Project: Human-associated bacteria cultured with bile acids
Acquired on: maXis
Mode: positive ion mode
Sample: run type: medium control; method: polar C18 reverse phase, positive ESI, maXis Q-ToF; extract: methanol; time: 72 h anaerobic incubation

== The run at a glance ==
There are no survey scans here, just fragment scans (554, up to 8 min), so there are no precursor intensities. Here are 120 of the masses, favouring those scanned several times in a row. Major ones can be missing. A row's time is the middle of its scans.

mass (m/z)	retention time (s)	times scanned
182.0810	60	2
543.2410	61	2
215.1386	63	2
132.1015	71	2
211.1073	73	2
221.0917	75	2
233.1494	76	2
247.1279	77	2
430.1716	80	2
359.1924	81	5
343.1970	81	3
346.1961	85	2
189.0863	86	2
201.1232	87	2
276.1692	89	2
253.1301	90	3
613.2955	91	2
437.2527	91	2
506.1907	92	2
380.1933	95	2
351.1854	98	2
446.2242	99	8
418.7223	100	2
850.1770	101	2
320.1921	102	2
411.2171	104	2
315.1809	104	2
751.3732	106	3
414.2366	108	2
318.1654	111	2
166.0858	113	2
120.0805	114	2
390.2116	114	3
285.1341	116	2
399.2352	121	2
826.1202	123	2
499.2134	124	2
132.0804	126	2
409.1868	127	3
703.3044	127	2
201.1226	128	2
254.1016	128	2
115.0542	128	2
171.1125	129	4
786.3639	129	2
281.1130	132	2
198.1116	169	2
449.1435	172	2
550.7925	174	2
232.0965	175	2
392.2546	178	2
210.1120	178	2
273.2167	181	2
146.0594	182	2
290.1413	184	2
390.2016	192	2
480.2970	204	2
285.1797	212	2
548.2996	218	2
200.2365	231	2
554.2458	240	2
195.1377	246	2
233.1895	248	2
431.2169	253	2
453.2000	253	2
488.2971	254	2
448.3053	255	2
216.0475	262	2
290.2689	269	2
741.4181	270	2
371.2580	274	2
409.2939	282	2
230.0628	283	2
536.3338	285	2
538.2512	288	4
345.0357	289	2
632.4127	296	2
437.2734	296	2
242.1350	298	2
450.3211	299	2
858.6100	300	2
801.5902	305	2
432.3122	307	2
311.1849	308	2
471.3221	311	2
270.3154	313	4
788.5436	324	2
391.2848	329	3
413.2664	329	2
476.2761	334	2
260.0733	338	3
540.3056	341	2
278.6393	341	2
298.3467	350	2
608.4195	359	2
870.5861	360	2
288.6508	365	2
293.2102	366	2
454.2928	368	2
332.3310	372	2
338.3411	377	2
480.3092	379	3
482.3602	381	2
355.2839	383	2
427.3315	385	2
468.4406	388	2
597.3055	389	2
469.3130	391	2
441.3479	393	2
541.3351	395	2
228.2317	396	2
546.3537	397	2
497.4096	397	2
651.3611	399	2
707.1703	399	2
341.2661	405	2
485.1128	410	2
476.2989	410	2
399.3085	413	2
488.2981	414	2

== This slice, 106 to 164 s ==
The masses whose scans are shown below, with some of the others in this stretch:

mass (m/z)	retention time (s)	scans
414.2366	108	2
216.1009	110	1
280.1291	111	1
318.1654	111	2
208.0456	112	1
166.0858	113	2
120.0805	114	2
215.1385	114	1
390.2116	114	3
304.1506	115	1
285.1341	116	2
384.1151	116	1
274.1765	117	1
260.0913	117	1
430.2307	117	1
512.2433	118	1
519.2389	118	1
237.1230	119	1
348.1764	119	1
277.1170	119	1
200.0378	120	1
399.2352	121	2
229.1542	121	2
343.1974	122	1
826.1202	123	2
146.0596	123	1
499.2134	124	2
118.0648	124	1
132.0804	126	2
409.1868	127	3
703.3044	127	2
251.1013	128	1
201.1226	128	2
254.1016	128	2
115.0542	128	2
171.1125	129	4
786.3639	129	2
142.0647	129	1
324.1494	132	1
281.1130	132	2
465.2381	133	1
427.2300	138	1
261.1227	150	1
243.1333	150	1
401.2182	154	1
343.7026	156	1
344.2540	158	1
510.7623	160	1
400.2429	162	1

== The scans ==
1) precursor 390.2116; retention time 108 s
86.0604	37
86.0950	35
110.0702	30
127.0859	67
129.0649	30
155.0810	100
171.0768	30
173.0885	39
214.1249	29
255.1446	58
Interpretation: Best ion formula, uncertain: C18H32NO8+. This spectrum alone may not be enough to confirm it. Much of the strong signal is not assigned to this ion.

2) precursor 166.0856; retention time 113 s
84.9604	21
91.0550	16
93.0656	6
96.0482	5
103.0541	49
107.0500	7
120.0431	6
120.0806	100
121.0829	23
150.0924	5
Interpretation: Mass differences fit CH2O2 to 120.0806. [M+H]+ of C9H11NO2, probably Phenylalanine, NC(Cc1ccccc1)C(=O)O. This scan alone may not settle the call.
Ranked candidates for C9H11NO2 [M+H]+: Phenylalanine, NC(Cc1ccccc1)C(=O)O 0.80; other 0.20

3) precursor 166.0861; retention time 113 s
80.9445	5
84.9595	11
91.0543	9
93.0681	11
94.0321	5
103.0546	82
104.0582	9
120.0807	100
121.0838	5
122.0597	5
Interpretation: Mass differences fit CH2O2 to 120.0807. [M+H]+ of C9H11NO2, probably Phenylalanine, NC(Cc1ccccc1)C(=O)O. This scan alone may not settle the call.
Ranked candidates for C9H11NO2 [M+H]+: Phenylalanine, NC(Cc1ccccc1)C(=O)O 0.85; other 0.15

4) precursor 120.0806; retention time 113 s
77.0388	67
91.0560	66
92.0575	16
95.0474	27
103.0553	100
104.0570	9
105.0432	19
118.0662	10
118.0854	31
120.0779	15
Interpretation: The ion is C8H10N+. This scan alone may not settle the call.

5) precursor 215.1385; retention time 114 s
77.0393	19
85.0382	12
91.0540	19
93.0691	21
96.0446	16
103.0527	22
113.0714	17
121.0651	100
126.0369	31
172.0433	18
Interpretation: Assigned ions: 121.0651 C8H9O+, 93.0691 C7H9+. Best ion formula, uncertain: C10H19N2O3+.

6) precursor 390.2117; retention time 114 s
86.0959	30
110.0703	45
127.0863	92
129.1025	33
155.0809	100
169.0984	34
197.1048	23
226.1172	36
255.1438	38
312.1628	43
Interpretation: Fragments with one fitting formula: 155.0809 C7H11N2O2+, 129.1025 C6H13N2O+, 127.0863 C6H11N2O+, 110.0703 C5H8N3+, 86.0959 C5H12N+. Formula: undetermined. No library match.

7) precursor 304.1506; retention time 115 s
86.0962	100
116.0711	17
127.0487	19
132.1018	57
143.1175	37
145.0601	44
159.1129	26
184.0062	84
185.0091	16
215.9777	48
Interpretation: Assigned product ions: 132.1018 C6H14NO2+, 86.0962 C5H12N+. Best ion formula, uncertain: C12H22N3O6+.
Ranked candidates for C12H21N3O6 [M+H]+: Gly-Asp-Leu, CC(C)CC(NC(=O)C(CC(=O)O)NC(=O)CN)C(=O)O 0.23; Asp-Gly-Leu, CC(C)CC(NC(=O)CNC(=O)C(N)CC(=O)O)C(=O)O 0.09; Asp-Gly-Ile, CCC(C)C(NC(=O)CNC(=O)C(N)CC(=O)O)C(=O)O 0.06; other 0.62

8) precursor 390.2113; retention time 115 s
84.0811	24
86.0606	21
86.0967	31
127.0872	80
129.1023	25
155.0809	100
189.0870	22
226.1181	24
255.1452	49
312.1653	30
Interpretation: Fragments with one fitting formula: 155.0809 C7H11N2O2+, 129.1023 C6H13N2O+, 86.0967 C5H12N+, 86.0606 C4H8NO+, 84.0811 C5H10N+. Formula: undetermined. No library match.

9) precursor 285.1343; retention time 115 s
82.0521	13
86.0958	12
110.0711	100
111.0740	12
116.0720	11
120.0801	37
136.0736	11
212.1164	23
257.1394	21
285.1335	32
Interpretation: Mass differences fit CO to 257.1394. Fragments: 257.1394 C14H17N4O+, 120.0801 C8H10N+, 110.0711 C5H8N3+, 86.0958 C5H12N+. [M+H]+ of C15H16N4O2; a weak lead is CYCLO(-HIS-PHE), O=C1NC(Cc2cnc[nH]2)C(=O)NC1Cc1ccccc1 or something close to it.

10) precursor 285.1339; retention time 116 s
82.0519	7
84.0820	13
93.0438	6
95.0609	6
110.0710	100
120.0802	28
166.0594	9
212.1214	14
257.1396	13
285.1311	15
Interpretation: Mass differences fit CO to 257.1396. [M+H]+ of C15H16N4O2; a weak lead is CYCLO(-HIS-PHE), O=C1NC(Cc2cnc[nH]2)C(=O)NC1Cc1ccccc1 or something close to it.

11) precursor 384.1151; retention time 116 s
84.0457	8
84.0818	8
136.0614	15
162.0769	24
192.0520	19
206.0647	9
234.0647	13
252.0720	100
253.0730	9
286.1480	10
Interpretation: Formula C14H17N5O8, ion [M+H]+. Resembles S-N6-succinyladenosine (O=C(O)CC(Nc1ncnc2c1ncn2C1OC(CO)C(O)C1O)C(=O)O) but not peak for peak; possibly an isomer.

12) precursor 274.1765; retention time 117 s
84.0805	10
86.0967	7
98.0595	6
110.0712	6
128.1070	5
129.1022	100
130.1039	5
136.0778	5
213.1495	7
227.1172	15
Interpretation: Assigned ions: 129.1022 C6H13N2O+, 110.0712 C5H8N3+, 86.0967 C5H12N+, 84.0805 C5H10N+. Likely formula C12H23N3O4 ([M+H]+, ion C12H24N3O4+).
Ranked candidates for C12H23N3O4 [M+H]+: Gly-Val-Val, CC(C)C(NC(=O)C(NC(=O)CN)C(C)C)C(=O)O 0.20; other 0.80

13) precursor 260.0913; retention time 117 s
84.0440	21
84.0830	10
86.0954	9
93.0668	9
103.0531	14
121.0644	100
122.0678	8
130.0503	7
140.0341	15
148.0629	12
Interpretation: Fragments: 140.0341 C6H6NO3+, 121.0644 C8H9O+, 103.0531 C8H7+, 84.0440 C4H6NO+. Likely formula C14H13NO4 ([M+H]+, ion C14H14NO4+).

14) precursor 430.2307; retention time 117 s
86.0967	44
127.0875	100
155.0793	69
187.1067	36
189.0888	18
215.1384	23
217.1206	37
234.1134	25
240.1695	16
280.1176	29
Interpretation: Fragments with one fitting formula: 86.0967 C5H12N+. Formula: undetermined. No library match.

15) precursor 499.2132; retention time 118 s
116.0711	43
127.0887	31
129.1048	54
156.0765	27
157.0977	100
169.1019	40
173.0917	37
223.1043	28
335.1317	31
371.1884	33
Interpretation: Fragments with one fitting formula: 173.0917 C7H13N2O3+, 156.0765 C6H10N3O2+. Formula: undetermined. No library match.

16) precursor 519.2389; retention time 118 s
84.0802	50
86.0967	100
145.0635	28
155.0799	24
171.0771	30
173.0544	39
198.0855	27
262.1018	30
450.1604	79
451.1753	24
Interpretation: Mass differences fit C5H8 to 451.1753. Fragments with one fitting formula: 86.0967 C5H12N+, 84.0802 C5H10N+. Formula: undetermined. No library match.

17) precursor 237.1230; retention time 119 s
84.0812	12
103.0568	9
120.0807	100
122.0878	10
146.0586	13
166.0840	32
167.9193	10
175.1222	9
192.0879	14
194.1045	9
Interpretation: Mass differences fit C3H9NO2 to 146.0586. Likely formula C12H16N2O3 ([M+H]+, ion C12H17N2O3+).
Ranked candidates for C12H16N2O3 [M+H]+: beta-Ala-Phe, NCCC(=O)NC(Cc1ccccc1)C(=O)O 0.21; Ala-phe, CC(N)C(=O)NC(Cc1ccccc1)C(=O)O 0.07; other 0.72

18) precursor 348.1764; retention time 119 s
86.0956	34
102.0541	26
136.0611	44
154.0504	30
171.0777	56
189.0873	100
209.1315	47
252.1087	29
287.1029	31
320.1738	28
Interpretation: Best ion formula, uncertain: C14H26N3O7+. This scan alone may not settle the call.

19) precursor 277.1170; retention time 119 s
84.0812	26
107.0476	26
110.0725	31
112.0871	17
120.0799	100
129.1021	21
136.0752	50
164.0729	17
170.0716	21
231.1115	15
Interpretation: Mass differences fit CH2O2 to 231.1115. Likely formula C14H16N2O4 ([M+H]+, ion C14H17N2O4+). This scan alone may not settle the call.

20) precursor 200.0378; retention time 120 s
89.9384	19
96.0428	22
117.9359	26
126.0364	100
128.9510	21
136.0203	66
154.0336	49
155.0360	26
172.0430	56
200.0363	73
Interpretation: Mass differences fit CO to 172.0430, C2H2O3 to 126.0364. Best ion formula, uncertain: C8H10NO3S+.

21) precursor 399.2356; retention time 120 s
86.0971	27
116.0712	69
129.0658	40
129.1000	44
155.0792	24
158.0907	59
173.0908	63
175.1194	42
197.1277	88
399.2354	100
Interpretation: Best ion formula, uncertain: C17H31N6O5+.
Ranked candidates for C17H30N6O5 [M+H]+: Pyroglutamylisoleucylarginine, CCC(C)C(NC(=O)C1CCC(=O)N1)C(=O)NC(CCCN=C(N)N)C(=O)O 0.16; CC(C)CC(NC(=O)C1CCC(=O)N1)C(=O)NC(CCCN=C(N)N)C(=O)O 0.06; other 0.78

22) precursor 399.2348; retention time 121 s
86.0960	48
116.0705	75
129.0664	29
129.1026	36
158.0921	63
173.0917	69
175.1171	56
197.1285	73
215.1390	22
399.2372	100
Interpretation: Fragments with one fitting formula: 173.0917 C7H13N2O3+, 158.0921 C6H12N3O2+, 129.1026 C6H13N2O+, 116.0705 C5H10NO2+, 86.0960 C5H12N+. Formula: undetermined. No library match.

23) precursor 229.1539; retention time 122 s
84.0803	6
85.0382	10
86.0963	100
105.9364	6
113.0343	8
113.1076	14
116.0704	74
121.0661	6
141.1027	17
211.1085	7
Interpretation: Peaks explained: 141.1027 C7H13N2O+, 116.0704 C5H10NO2+, 113.1076 C6H13N2+, 86.0963 C5H12N+. Likely formula C11H20N2O3 ([M+H]+, ion C11H21N2O3+).
Ranked candidates for C11H20N2O3 [M+H]+: Leucylproline, CC(C)CC(N)C(=O)N1CCCC1C(=O)O 0.15; H-Ile-Pro-OH, CCC(C)C(N)C(=O)N1CCCC1C(=O)O 0.13; other 0.72

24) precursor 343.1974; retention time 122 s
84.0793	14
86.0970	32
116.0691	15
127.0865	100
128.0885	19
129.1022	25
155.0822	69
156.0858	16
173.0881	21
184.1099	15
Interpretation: Best ion formula, uncertain: C15H27N4O5+.
Ranked candidates for C15H26N4O5 [M+H]+: CC(C)CC(NC(=O)CNC(=O)C1CCCN1C(=O)CN)C(=O)O 0.06; CC(C)CC1NC(=O)CNC(=O)C(CCCN)NC(=O)COC1=O (in silico) 0.04; other 0.90

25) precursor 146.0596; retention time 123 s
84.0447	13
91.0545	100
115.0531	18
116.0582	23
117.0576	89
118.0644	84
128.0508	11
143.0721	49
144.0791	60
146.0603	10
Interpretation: The ion is C9H8NO+. Class: Indoles and derivatives.

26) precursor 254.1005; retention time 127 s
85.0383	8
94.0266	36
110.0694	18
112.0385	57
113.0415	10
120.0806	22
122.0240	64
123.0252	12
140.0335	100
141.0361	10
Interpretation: Assigned product ions: 140.0335 C6H6NO3+, 122.0240 C6H4NO2+, 112.0385 C5H6NO2+. Likely formula C12H15NO5 ([M+H]+, ion C12H16NO5+).

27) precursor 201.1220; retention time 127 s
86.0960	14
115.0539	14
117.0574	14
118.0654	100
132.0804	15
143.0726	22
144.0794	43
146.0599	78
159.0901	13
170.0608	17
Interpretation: Fragments with one fitting formula: 86.0960 C5H12N+. Formula: undetermined. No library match.

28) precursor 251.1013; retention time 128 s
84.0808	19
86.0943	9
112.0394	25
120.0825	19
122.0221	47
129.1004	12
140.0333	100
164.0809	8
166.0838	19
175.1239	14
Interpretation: Fragments with one fitting formula: 140.0333 C6H6NO3+, 112.0394 C5H6NO2+, 84.0808 C5H10N+. Formula: undetermined. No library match.

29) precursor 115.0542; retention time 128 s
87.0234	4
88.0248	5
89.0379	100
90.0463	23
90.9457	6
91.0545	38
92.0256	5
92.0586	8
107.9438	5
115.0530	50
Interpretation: Best ion formula, uncertain: C9H7+.

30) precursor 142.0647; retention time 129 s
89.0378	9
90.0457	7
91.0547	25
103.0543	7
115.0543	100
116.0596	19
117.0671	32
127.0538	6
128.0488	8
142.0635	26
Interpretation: The ion is C10H8N+.

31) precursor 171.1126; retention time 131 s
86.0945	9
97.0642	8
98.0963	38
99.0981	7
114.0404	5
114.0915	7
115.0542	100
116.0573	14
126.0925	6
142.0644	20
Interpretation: Peaks explained: 114.0915 C6H12NO+, 98.0963 C6H12N+, 97.0642 C6H9O+. Likely formula C8H14N2O2 ([M+H]+, ion C8H15N2O2+). Much of the strong signal is not assigned to this ion.

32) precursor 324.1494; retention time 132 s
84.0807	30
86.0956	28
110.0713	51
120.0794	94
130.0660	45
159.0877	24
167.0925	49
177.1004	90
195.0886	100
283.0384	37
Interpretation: Fragments with one fitting formula: 167.0925 C7H11N4O+, 110.0713 C5H8N3+, 86.0956 C5H12N+, 84.0807 C5H10N+. Formula: undetermined. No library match.

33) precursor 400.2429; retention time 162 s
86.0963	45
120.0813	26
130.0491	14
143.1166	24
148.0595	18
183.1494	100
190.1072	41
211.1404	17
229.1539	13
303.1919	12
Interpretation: Best ion formula, uncertain: C19H34N3O6+. This scan alone may not settle the call.
Ranked candidates for C19H33N3O6 [M+H]+: COC(=O)CNC(=O)C(CC(C)C)NC(=O)C1CCCN1C(=O)OC(C)(C)C 0.13; other 0.87

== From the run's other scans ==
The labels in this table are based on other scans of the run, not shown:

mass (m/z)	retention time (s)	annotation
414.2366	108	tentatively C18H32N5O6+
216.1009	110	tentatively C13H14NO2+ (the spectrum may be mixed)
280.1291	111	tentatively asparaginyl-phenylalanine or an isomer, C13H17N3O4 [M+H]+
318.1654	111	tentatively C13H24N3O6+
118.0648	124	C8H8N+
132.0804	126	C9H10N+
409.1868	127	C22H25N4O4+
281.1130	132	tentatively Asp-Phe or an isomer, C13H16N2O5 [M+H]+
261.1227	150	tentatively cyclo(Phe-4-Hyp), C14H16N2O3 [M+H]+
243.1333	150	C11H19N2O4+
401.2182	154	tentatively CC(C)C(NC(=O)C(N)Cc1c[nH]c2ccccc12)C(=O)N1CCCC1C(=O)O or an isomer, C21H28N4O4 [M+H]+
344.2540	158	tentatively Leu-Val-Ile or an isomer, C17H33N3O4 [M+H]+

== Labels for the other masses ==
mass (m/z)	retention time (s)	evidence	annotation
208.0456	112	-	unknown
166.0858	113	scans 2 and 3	likely Phenylalanine, C9H11NO2 [M+H]+
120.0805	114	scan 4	probably C8H10N+
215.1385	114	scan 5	tentatively C10H19N2O3+
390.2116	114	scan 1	tentatively C18H32NO8+ (the spectrum may be mixed)
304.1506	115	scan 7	tentatively C12H22N3O6+
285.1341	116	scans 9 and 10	tentatively CYCLO(-HIS-PHE) or an isomer, C15H16N4O2 [M+H]+
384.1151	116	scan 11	tentatively S-N6-succinyladenosine or an isomer, C14H17N5O8 [M+H]+
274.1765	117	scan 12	probably C12H23N3O4 [M+H]+
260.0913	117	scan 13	probably C14H13NO4 [M+H]+
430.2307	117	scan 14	unknown
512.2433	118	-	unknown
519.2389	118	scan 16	unknown
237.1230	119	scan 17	probably C12H16N2O3 [M+H]+
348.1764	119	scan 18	tentatively C14H26N3O7+
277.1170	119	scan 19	probably C14H16N2O4 [M+H]+
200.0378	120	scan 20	tentatively C8H10NO3S+
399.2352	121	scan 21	tentatively C17H31N6O5+
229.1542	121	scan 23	probably C11H20N2O3 [M+H]+
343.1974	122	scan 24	tentatively C15H27N4O5+
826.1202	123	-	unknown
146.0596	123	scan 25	C9H8NO+
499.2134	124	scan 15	unknown
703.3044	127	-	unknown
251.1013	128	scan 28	unknown
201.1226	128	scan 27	unknown
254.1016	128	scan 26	probably C12H15NO5 [M+H]+
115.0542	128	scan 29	tentatively C9H7+
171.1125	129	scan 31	probably C8H14N2O2 [M+H]+ (the spectrum may be mixed)
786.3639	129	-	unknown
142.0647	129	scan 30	C10H8N+
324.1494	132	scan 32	unknown
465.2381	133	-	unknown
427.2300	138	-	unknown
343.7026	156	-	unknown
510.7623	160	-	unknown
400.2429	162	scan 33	tentatively C19H34N3O6+